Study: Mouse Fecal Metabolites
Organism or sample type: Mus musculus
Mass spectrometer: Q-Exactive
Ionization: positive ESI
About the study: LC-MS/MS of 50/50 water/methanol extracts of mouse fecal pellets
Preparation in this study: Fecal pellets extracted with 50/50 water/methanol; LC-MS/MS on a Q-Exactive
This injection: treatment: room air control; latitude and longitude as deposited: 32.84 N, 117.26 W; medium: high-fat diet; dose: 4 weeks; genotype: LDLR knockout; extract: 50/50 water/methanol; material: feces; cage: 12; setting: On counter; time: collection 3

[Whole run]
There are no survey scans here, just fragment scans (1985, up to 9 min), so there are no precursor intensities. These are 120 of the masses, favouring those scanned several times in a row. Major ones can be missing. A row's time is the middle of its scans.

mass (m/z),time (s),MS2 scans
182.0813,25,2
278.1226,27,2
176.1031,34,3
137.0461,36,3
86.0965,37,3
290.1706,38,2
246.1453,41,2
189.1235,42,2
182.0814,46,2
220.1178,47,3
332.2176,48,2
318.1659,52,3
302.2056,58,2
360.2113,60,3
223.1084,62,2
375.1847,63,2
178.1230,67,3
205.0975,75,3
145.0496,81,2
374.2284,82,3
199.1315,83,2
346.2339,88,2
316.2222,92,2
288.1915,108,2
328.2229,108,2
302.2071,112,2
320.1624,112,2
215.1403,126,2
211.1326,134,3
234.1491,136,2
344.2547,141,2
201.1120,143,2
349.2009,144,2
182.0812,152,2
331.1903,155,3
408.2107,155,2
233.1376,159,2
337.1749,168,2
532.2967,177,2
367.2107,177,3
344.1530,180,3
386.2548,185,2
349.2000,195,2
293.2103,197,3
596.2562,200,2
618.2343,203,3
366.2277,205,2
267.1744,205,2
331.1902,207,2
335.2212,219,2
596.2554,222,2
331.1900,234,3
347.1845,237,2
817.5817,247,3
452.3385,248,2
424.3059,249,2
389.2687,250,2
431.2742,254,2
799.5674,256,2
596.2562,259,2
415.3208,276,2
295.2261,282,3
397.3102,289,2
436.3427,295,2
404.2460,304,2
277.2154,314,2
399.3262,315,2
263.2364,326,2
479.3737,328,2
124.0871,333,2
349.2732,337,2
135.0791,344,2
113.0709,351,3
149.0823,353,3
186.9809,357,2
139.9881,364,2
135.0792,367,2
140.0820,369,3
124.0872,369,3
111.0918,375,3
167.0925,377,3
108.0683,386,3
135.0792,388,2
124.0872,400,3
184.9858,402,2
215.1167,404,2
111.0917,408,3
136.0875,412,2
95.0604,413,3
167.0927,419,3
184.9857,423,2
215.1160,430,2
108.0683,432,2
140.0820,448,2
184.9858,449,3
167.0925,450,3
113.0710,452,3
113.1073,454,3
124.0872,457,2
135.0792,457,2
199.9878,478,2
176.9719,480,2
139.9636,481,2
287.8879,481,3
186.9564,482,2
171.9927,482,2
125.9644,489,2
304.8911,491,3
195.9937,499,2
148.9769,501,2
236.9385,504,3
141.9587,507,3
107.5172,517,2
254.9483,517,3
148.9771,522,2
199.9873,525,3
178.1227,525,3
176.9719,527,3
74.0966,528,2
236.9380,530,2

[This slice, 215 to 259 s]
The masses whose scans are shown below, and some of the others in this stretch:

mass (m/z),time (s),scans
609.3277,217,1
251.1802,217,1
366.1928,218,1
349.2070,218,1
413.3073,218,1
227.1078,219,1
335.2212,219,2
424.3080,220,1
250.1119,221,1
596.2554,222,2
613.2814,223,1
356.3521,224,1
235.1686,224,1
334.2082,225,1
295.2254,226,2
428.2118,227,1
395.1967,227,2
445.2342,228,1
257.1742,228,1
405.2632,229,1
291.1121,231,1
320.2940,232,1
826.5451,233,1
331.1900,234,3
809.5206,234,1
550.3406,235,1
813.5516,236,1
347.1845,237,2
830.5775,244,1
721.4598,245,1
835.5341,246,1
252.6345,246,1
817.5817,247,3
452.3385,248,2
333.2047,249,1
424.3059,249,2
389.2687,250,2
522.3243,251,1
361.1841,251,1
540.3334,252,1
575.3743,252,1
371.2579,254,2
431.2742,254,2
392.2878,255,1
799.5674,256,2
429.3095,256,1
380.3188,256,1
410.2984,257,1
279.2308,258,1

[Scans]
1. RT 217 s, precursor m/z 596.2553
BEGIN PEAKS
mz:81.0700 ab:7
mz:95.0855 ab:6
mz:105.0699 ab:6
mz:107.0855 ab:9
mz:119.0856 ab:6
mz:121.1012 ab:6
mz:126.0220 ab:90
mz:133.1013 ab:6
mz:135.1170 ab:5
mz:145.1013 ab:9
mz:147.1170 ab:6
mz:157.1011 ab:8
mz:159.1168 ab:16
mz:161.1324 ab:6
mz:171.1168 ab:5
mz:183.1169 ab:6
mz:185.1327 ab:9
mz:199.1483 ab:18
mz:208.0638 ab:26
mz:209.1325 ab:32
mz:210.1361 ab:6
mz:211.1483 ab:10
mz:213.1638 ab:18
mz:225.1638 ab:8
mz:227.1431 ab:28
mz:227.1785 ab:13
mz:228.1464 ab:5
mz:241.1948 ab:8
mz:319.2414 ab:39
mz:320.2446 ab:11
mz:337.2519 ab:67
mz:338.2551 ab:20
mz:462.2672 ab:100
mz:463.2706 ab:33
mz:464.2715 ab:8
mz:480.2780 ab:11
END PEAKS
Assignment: [M+H]+ of C26H45NO10S2; a weak lead is 3-Sulfocholyltaurine, CC(CCC(=O)NCCS(=O)(=O)O)C1CCC2C3C(O)CC4CC(OS(=O)(=O)O)CCC4(C)C3CC(O)C12C or something close to it. (p = 0.52). Class: Steroids and steroid derivatives.
Structure candidates for C26H45NO10S2 [M+H]+, most likely first:
3-Sulfocholyltaurine, CC(CCC(=O)NCCS(=O)(=O)O)C1CCC2C3C(O)CC4CC(OS(=O)(=O)O)CCC4(C)C3CC(O)C12C, p=40%
CC(CCC(=O)NCCS(=O)(=O)O)C1CCC2C3C(OS(=O)(=O)O)CC4CC(O)CCC4(C)C3CC(O)C12C, p=13%
CC(CCC(=O)NCCS(=O)(=O)O)C1CCC2C3C(OS(=O)(=O)O)C(O)C4CC(O)CCC4(C)C3CCC12C, p=6%
something else, p=41%
Assigned peaks:
81.0700: C6H9+
95.0855: C7H11+
105.0699: C8H9+
107.0855: C8H11+
119.0856: C9H11+
121.1012: C9H13+
126.0220: C2H8NO3S+
133.1013: C10H13+
135.1170: C10H15+
145.1013: C11H13+
147.1170: C11H15+
157.1011: C12H13+
159.1168: C12H15+
161.1324: C12H17+
171.1168: C13H15+
183.1169: C14H15+
185.1327: C14H17+
199.1483: C15H19+
208.0638: C7H14NO4S+
209.1325: C16H17+
211.1483: C16H19+
213.1638: C16H21+
225.1638: C17H21+
227.1431: C16H19O+
227.1785: C17H23+
241.1948: C18H25+
319.2414: C24H31+
337.2519: C24H33O+
462.2672: C22H40NO9+

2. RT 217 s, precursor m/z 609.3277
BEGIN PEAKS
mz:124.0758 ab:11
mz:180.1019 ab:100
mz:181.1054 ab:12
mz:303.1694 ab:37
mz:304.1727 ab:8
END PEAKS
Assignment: Ion formula probably C33H45N4O7+. (p = 0.87). Class: Tetrapyrroles and derivatives.
Assigned peaks:
124.0758: C7H10NO+
180.1019: C10H14NO2+
303.1694: C17H23N2O3+

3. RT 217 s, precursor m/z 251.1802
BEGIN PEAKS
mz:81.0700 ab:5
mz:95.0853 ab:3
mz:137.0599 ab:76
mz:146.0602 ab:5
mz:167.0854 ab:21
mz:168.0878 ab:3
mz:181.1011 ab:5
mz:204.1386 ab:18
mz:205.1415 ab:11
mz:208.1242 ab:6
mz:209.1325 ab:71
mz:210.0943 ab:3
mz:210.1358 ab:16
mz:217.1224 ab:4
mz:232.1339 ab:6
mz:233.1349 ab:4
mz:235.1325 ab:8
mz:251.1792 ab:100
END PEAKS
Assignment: Neutral losses: C3H6 to 209.1325. Small ions: 81.0700 C6H9+.

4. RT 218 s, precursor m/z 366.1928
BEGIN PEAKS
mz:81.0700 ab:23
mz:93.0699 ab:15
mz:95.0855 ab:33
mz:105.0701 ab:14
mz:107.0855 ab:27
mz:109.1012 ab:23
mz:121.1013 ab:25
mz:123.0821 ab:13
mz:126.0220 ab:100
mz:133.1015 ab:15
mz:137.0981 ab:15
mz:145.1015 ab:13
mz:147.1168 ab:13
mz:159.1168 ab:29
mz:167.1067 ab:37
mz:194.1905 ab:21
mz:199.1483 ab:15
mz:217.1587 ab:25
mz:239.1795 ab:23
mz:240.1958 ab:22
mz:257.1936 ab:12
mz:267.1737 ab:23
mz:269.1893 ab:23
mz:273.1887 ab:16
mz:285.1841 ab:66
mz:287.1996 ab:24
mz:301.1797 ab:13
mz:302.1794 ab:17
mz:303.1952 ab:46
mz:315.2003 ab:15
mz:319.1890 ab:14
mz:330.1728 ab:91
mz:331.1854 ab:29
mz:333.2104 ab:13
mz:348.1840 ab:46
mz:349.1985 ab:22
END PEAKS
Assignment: Ion C16H32NO6S+, likely [M+H]+ of C16H31NO6S; structure open. A better scan would help confirm this. (p = 0.88).
Structure candidates for C16H31NO6S [M+H]+, most likely first:
O=C(O)CCCCCCCCCCCCC(=O)NCCS(=O)(=O)O (in silico), p=14%
something else, p=86%
Assigned peaks:
81.0700: C6H9+
93.0699: C7H9+
95.0855: C7H11+
105.0701: C8H9+
107.0855: C8H11+
109.1012: C8H13+
121.1013: C9H13+
126.0220: C2H8NO3S+
133.1015: C10H13+
145.1015: C11H13+
147.1168: C11H15+
159.1168: C12H15+
167.1067: C10H15O2+
194.1905: C13H24N+
199.1483: C15H19+
217.1587: C15H21O+
240.1958: C14H26NO2+
257.1936: C15H29OS+
273.1887: C15H29O2S+ (CH3NO4 lost)
302.1794: C15H28NO3S+ (CH2O2 + H2O lost)
330.1728: C16H28NO4S+ (2 H2O lost)
348.1840: C16H30NO5S+ (H2O lost)

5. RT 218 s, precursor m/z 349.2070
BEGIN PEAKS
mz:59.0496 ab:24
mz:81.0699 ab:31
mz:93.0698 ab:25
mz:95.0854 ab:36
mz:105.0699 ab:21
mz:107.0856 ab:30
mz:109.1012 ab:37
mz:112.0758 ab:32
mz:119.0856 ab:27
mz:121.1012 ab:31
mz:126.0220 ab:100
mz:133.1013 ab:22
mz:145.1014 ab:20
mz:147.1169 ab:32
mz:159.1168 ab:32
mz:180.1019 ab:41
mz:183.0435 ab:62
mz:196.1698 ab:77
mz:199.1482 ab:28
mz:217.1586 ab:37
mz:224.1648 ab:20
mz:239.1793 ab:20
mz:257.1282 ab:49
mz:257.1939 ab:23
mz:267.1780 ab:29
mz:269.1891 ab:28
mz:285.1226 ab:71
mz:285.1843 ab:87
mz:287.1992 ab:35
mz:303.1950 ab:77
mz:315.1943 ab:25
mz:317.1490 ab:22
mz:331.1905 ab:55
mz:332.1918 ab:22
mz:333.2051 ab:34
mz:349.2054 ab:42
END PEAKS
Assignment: Small ions: 147.1169 C11H15+, 145.1014 C11H13+, 133.1013 C10H13+, 121.1012 C9H13+, 119.0856 C9H11+, 109.1012 C8H13+, 107.0856 C8H11+, 105.0699 C8H9+, 95.0854 C7H11+, 93.0698 C7H9+, 81.0699 C6H9+, 59.0496 C3H7O+.

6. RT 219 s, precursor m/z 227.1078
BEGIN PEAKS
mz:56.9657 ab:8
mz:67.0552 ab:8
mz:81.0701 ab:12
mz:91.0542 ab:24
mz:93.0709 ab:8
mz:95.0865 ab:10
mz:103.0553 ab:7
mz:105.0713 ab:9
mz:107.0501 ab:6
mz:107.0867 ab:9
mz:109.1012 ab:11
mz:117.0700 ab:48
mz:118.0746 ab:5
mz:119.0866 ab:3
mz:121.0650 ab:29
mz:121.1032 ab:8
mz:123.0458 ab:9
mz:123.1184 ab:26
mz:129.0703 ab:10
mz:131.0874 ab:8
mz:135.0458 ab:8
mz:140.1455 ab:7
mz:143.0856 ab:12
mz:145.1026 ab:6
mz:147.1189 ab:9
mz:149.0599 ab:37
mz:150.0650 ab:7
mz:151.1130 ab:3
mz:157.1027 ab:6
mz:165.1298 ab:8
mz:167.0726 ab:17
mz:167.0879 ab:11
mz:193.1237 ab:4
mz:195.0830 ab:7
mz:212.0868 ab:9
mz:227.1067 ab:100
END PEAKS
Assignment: Ion formula probably C15H15O2+. (p = 0.82).
Structure candidates for C15H14O2 [M+H]+, most likely first:
Pinosylvin methyl ether, COc1cc(O)cc(C=Cc2ccccc2)c1, p=15%
something else, p=85%
Assigned peaks:
67.0552: C5H7+
81.0701: C6H9+
91.0542: C7H7+
93.0709: C7H9+
95.0865: C7H11+
103.0553: C8H7+
107.0501: C7H7O+
107.0867: C8H11+
117.0700: C9H9+
119.0866: C9H11+
121.0650: C8H9O+
129.0703: C10H9+ (C5H6O2 lost)
143.0856: C11H11+ (C4H4O2 lost)
149.0599: C9H9O2+ (C6H6 lost)
227.1067: precursor

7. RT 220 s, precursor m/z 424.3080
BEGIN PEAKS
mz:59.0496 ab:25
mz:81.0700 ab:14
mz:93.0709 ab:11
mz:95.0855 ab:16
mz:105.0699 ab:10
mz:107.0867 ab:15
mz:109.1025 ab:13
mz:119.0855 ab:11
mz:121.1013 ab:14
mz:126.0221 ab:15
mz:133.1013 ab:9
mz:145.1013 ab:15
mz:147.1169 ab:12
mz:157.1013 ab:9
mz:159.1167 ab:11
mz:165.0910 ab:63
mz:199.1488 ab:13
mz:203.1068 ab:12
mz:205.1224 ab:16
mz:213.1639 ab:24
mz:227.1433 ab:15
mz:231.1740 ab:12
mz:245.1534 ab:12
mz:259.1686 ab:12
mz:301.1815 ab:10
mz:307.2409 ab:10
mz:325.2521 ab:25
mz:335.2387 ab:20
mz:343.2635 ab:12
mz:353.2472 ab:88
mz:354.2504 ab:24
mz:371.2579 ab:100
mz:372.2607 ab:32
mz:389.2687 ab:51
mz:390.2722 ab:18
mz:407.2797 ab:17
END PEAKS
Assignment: Likely 3-alpha-7-beta-12-keto, CC(CCC(=O)O)C1CCC2C3C(O)CC4CC(O)CCC4(C)C3CC(=O)C12C or a close isomer (C24H38O5, [M+NH4]+). (p = 0.84).
Structure candidates for C24H38O5 [M+NH4]+, most likely first:
3-alpha-7-beta-12-keto, CC(CCC(=O)O)C1CCC2C3C(O)CC4CC(O)CCC4(C)C3CC(=O)C12C, p=46%
CC(CCC(=O)O)C1CCC2C3C(=O)C(O)C4CC(O)CCC4(C)C3CCC12C, p=5%
3alpha,12beta-Dihydroxy-11-oxo-5beta-cholan-24-oic Acid, CC(CCC(=O)O)C1CCC2C3CCC4CC(O)CCC4(C)C3C(=O)C(O)C12C, p=4%
CC(CCC(=O)O)C1CCC2C3OC(=O)CC4CC(O)CCC4(C)C3CCC12C, p=3%
CC(CCC(=O)O)C1CC(=O)C2C3CCC4CC(O)CCC4(C)C3CC(O)C12C, p=3%
something else, p=39%
Assigned peaks:
59.0496: C3H7O+
81.0700: C6H9+
93.0709: C7H9+
95.0855: C7H11+
105.0699: C8H9+
107.0867: C8H11+
119.0855: C9H11+
121.1013: C9H13+
133.1013: C10H13+
145.1013: C11H13+
147.1169: C11H15+
157.1013: C12H13+
159.1167: C12H15+
165.0910: C10H13O2+
199.1488: C15H19+
203.1068: C13H15O2+
205.1224: C13H17O2+
213.1639: C16H21+
227.1433: C16H19O+
231.1740: C16H23O+
307.2409: C23H31+
325.2521: C23H33O+
335.2387: C24H31O+
343.2635: C23H35O2+
353.2472: C24H33O2+
371.2579: C24H35O3+ (2 H2O + NH3 lost)
389.2687: C24H37O4+ (H2O + NH3 lost)
407.2797: C24H39O5+ (NH3 lost)

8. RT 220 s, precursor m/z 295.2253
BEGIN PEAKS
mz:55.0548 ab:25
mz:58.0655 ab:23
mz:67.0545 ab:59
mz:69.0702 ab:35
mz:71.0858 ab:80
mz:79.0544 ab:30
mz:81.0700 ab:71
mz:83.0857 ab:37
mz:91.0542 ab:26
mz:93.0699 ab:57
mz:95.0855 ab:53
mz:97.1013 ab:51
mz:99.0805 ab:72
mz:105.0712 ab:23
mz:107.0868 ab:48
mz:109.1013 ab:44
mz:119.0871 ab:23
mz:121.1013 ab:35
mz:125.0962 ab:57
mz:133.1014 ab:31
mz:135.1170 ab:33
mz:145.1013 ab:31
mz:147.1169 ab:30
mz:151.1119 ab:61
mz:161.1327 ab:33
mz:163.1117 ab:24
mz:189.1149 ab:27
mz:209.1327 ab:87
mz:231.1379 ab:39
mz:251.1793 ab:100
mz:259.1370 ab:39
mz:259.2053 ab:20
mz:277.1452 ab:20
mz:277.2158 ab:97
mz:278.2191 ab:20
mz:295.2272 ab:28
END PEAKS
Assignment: Ion formula C18H31O3+; adduct and structure open. (p = 0.93).
Assigned peaks:
55.0548: C4H7+
67.0545: C5H7+
69.0702: C5H9+
71.0858: C5H11+
79.0544: C6H7+
81.0700: C6H9+
83.0857: C6H11+
91.0542: C7H7+
93.0699: C7H9+
95.0855: C7H11+
97.1013: C7H13+
99.0805: C6H11O+
109.1013: C8H13+
121.1013: C9H13+
125.0962: C8H13O+
133.1014: C10H13+
135.1170: C10H15+
145.1013: C11H13+
147.1169: C11H15+
151.1119: C10H15O+
161.1327: C12H17+
163.1117: C11H15O+
259.2053: C18H27O+ (2 H2O lost)
277.2158: C18H29O2+ (H2O lost)
295.2272: precursor

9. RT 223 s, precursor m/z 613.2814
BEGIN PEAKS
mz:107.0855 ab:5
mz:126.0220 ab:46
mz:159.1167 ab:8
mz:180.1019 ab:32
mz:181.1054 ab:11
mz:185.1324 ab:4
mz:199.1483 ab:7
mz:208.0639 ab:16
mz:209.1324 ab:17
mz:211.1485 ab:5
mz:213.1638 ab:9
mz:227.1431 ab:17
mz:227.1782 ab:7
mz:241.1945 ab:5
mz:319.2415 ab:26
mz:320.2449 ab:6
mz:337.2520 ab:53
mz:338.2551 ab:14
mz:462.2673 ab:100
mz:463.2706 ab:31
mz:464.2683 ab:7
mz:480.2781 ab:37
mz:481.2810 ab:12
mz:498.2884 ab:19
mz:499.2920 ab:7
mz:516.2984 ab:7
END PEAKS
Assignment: [M+NH4]+ of C26H45NO10S2; a weak lead is 3-Sulfocholyltaurine, CC(CCC(=O)NCCS(=O)(=O)O)C1CCC2C3C(O)CC4CC(OS(=O)(=O)O)CCC4(C)C3CC(O)C12C or something close to it. (p = 0.52). Class: Steroids and steroid derivatives.
Structure candidates for C26H45NO10S2 [M+NH4]+, most likely first:
3-Sulfocholyltaurine, CC(CCC(=O)NCCS(=O)(=O)O)C1CCC2C3C(O)CC4CC(OS(=O)(=O)O)CCC4(C)C3CC(O)C12C, p=28%
CC(CCC(=O)NCCS(=O)(=O)O)C1CCC2C3C(OS(=O)(=O)O)CC4CC(O)CCC4(C)C3CC(O)C12C, p=14%
CC(CCC(=O)NCCS(=O)(=O)O)C1CCC2C3C(O)CC4CC(O)CCC4(C)C3CC(OS(=O)(=O)O)C12C (in silico), p=3%
something else, p=55%
Assigned peaks:
107.0855: C8H11+
126.0220: C2H8NO3S+
159.1167: C12H15+
180.1019: C10H14NO2+
185.1324: C14H17+
199.1483: C15H19+
208.0639: C7H14NO4S+
211.1485: C16H19+
213.1638: C16H21+
227.1431: C16H19O+
227.1782: C17H23+
241.1945: C18H25+
462.2673: C22H40NO9+
464.2683: C22H42NO7S+
498.2884: C23H48NO6S2+
516.2984: C26H46NO7S+ (H3NO3S lost)

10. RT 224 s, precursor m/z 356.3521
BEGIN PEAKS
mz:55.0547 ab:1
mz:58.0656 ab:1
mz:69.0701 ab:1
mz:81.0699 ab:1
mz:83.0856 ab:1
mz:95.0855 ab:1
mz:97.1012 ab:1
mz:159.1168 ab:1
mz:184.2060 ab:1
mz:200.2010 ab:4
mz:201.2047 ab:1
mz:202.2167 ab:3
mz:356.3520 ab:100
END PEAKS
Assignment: Ion formula probably C22H46NO2+. (p = 0.71).
Assigned peaks:
55.0547: C4H7+
58.0656: C3H8N+
69.0701: C5H9+
81.0699: C6H9+
83.0856: C6H11+
95.0855: C7H11+
97.1012: C7H13+
184.2060: C12H26N+
200.2010: C12H26NO+
202.2167: C12H28NO+
356.3520: precursor

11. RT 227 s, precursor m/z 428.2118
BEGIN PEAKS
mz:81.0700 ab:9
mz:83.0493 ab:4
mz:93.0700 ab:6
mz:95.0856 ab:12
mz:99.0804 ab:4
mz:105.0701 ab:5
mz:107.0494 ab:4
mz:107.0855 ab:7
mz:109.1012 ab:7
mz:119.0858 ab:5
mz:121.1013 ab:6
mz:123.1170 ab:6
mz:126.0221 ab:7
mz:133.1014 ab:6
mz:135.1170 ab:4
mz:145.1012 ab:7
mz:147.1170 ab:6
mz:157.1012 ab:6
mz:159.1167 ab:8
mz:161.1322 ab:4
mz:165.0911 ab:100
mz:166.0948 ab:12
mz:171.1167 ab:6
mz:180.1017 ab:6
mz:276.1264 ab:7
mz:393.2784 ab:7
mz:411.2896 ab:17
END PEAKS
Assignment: Ion formula probably C21H34NO6S+. (p = 0.54).
Assigned peaks:
81.0700: C6H9+
83.0493: C5H7O+
93.0700: C7H9+
95.0856: C7H11+
99.0804: C6H11O+
105.0701: C8H9+
107.0494: C7H7O+
107.0855: C8H11+
109.1012: C8H13+
119.0858: C9H11+
121.1013: C9H13+
123.1170: C9H15+
126.0221: C2H8NO3S+
133.1014: C10H13+
135.1170: C10H15+
145.1012: C11H13+
147.1170: C11H15+
157.1012: C12H13+
159.1167: C12H15+
161.1322: C12H17+
165.0911: C10H13O2+
171.1167: C13H15+
180.1017: C10H14NO2+
276.1264: C12H22NO4S+

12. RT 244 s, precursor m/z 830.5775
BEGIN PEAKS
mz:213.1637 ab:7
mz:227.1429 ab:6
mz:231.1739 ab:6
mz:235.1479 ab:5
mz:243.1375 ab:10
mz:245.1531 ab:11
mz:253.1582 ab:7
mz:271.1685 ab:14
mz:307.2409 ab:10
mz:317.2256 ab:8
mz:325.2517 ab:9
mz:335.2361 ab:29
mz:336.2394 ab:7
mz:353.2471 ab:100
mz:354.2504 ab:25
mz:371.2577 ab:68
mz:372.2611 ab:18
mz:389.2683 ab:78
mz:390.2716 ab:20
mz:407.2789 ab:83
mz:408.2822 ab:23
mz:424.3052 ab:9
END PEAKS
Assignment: Tentatively 3-alpha-7-beta-12-keto, CC(CCC(=O)O)C1CCC2C3C(O)CC4CC(O)CCC4(C)C3CC(=O)C12C (C24H38O5, [2M+NH4]+). (p = 0.52). Class: Steroids and steroid derivatives. Another ion of the same compound would help confirm this.
Assigned peaks:
213.1637: C16H21+
227.1429: C16H19O+
231.1739: C16H23O+
235.1479: C18H19+
243.1375: C16H19O2+
245.1531: C16H21O2+
253.1582: C18H21O+
271.1685: C18H23O2+
307.2409: C23H31+
317.2256: C24H29+
325.2517: C23H33O+
335.2361: C24H31O+
353.2471: C24H33O2+
371.2577: C24H35O3+
389.2683: C24H37O4+
407.2789: C24H39O5+
424.3052: C24H42NO5+

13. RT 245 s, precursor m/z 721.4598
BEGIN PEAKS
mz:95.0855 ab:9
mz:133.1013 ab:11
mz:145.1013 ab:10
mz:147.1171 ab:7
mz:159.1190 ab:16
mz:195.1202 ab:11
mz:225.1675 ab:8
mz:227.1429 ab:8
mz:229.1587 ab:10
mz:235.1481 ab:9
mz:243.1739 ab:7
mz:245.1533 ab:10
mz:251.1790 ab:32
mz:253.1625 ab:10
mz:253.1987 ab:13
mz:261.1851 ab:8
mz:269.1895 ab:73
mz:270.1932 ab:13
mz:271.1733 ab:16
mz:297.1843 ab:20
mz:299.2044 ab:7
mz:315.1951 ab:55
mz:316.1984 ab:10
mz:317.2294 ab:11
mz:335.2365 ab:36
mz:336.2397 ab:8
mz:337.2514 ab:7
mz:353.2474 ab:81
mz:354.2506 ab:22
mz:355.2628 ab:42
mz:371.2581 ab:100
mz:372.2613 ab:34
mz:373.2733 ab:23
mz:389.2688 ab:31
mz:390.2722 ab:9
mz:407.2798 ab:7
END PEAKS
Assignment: Small ions: 147.1171 C11H15+, 145.1013 C11H13+, 133.1013 C10H13+, 95.0855 C7H11+.

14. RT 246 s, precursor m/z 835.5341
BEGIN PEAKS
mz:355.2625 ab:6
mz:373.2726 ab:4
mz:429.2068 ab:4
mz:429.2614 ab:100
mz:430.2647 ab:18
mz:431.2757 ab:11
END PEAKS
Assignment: Appears at about the same time as scan 12, and together they fit one molecule, C24H38O5, as [2M+NH4]+ there and [2M+Na]+ here. That would make the ion C48H76NaO10+.

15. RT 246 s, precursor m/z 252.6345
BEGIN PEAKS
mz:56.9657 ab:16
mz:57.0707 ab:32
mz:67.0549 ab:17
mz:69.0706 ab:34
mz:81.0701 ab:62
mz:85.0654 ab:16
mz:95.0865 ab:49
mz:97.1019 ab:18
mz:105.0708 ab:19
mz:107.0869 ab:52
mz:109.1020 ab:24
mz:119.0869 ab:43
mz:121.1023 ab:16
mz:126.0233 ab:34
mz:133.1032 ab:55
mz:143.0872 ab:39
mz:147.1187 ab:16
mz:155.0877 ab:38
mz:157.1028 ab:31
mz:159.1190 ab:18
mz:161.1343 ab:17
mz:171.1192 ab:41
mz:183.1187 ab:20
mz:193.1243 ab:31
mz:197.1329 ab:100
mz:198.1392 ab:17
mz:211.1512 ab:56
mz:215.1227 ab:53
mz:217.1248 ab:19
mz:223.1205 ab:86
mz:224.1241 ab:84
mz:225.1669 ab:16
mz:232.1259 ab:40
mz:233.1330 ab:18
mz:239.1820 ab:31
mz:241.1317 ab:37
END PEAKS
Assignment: Unknown.

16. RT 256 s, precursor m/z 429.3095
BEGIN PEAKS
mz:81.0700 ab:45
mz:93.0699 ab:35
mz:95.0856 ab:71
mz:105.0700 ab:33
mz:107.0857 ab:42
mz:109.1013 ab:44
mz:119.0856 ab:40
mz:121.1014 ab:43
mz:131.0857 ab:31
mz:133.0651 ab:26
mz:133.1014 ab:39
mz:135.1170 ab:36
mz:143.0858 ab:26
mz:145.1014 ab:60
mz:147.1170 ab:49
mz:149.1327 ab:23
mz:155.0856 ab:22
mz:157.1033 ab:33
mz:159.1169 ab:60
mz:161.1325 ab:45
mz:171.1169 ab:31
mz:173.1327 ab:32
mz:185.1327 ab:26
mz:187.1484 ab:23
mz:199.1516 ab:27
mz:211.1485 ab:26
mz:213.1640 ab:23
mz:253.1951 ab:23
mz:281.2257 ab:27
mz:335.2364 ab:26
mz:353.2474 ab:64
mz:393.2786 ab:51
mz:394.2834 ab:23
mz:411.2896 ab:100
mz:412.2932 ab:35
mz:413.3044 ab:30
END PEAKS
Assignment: Ion formula probably C21H41N4O5+. The call may need more than this one scan. (p = 0.67).
Assigned peaks:
81.0700: C6H9+
93.0699: C7H9+
95.0856: C7H11+
105.0700: C8H9+
107.0857: C8H11+
109.1013: C8H13+
119.0856: C9H11+
121.1014: C9H13+
131.0857: C10H11+
133.0651: C9H9O+
133.1014: C10H13+
135.1170: C10H15+
143.0858: C11H11+
145.1014: C11H13+
147.1170: C11H15+
149.1327: C11H17+
155.0856: C12H11+
159.1169: C12H15+
161.1325: C12H17+
171.1169: C13H15+
173.1327: C13H17+
185.1327: C14H17+
187.1484: C14H19+
211.1485: C16H19+
213.1640: C16H21+
253.1951: C19H25+

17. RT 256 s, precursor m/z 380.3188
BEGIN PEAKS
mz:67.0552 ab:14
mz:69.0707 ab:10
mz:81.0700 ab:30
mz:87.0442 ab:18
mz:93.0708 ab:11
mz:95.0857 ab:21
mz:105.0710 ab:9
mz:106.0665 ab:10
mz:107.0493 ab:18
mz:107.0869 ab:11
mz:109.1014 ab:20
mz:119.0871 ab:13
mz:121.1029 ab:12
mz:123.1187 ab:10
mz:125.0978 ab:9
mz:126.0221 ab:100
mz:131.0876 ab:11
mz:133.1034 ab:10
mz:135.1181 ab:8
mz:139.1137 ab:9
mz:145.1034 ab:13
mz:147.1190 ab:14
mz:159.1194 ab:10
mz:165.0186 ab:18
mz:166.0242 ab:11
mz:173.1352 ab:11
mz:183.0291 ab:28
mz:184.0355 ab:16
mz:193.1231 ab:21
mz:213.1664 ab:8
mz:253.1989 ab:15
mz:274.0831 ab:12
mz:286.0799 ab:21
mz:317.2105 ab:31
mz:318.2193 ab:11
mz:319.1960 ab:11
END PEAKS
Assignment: Small ions: 166.0242 C6H4N3O3+, 109.1014 C8H13+, 105.0710 C8H9+, 95.0857 C7H11+, 93.0708 C7H9+, 87.0442 C4H7O2+, 81.0700 C6H9+, 69.0707 C5H9+, 67.0552 C5H7+.

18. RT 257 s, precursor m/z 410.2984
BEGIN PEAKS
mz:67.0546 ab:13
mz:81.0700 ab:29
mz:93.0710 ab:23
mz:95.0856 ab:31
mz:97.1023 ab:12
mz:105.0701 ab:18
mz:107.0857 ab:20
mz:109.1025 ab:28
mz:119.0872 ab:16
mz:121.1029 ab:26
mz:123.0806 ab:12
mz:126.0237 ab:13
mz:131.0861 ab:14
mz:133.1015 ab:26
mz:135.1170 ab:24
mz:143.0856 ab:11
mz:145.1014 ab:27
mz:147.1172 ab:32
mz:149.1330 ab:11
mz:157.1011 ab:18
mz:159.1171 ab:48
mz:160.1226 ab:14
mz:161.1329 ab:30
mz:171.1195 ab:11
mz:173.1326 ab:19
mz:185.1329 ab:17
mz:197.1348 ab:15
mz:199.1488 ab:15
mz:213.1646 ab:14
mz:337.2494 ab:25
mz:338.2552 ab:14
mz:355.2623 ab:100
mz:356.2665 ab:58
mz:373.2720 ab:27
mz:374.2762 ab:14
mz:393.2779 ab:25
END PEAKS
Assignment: Likely Muricholic acid, CC(CCC(=O)O)C1CCC2C3C(O)C(O)C4CC(O)CCC4(C)C3CCC12C or a close isomer (C24H40O5, [M+H]+). (p = 0.86) Class: Steroids and steroid derivatives. What was isolated is the M+1 isotope of that ion.

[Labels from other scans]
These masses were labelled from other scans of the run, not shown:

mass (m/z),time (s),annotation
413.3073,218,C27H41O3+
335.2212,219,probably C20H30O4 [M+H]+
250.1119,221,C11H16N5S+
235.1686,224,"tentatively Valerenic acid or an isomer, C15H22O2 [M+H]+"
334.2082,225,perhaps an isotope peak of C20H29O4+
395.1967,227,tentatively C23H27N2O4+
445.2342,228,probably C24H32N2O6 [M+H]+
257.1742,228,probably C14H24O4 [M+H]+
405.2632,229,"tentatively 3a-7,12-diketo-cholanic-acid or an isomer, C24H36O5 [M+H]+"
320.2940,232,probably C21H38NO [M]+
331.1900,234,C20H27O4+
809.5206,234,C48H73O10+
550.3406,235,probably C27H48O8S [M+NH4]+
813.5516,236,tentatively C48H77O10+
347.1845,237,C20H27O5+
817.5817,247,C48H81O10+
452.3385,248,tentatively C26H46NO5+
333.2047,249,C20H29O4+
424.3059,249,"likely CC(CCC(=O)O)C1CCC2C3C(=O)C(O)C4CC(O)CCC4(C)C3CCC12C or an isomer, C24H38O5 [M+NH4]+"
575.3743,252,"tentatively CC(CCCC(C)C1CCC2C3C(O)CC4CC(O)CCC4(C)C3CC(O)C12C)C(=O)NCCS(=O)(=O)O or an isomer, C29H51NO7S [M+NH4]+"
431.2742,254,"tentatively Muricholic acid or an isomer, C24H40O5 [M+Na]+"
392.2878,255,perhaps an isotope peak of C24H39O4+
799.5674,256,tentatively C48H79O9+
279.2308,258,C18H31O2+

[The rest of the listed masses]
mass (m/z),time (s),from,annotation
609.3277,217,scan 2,tentatively C33H45N4O7+
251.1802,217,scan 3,unknown
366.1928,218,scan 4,probably C16H31NO6S [M+H]+
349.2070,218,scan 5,unknown
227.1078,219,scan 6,tentatively C15H15O2+
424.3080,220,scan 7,"likely 3-alpha-7-beta-12-keto or an isomer, C24H38O5 [M+NH4]+"
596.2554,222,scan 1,"tentatively 3-Sulfocholyltaurine or an isomer, C26H45NO10S2 [M+H]+"
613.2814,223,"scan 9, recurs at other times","tentatively 3-Sulfocholyltaurine or an isomer, C26H45NO10S2 [M+NH4]+ (perhaps background, or a peak's tail)"
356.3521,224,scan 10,tentatively C22H46NO2+
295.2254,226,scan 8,C18H31O3+
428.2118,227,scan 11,tentatively C21H34NO6S+
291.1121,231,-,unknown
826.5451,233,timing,"probably [2M+NH4]+ of the molecule that gives 405.2632 (tentatively 3a-7,12-diketo-cholanic-acid or an isomer)"
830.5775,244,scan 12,"tentatively 3-alpha-7-beta-12-keto, C24H38O5 [2M+NH4]+"
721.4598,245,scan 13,unknown
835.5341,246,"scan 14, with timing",probably [2M+Na]+ of the molecule that gives 424.3059 (C24H38O5)
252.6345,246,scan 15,unknown
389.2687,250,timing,probably [M+H-H2O]+ of the molecule that gives 424.3059 (C24H38O5)
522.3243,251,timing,probably [M+H-2H2O]+ of the molecule that gives 575.3743 (C29H51NO7S)
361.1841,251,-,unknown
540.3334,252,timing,probably [M+H-H2O]+ of the molecule that gives 575.3743 (C29H51NO7S)
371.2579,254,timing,probably [M+H-2H2O]+ of the molecule that gives 424.3059 (C24H38O5)
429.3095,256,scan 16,tentatively C21H41N4O5+
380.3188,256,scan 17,unknown
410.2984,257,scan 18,perhaps an isotope peak of C24H41O5+

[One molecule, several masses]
- At 229 s, 2 masses probably come from one molecule, tentatively 3a-7,12-diketo-cholanic-acid or an isomer (C24H36O5): 405.2632 [M+H]+ and 826.5451 [2M+NH4]+.
- At 249 s, 4 masses probably come from one molecule, likely CC(CCC(=O)O)C1CCC2C3C(=O)C(O)C4CC(O)CCC4(C)C3CCC12C or an isomer (C24H38O5): 424.3059 [M+NH4]+, 389.2687 [M+H-H2O]+, 371.2579 [M+H-2H2O]+ and 835.5341 [2M+Na]+.
- At 252 s, 3 masses probably come from one molecule, tentatively CC(CCCC(C)C1CCC2C3C(O)CC4CC(O)CCC4(C)C3CC(O)C12C)C(=O)NCCS(=O)(=O)O or an isomer (C29H51NO7S): 575.3743 [M+NH4]+, 540.3334 [M+H-H2O]+ and 522.3243 [M+H-2H2O]+.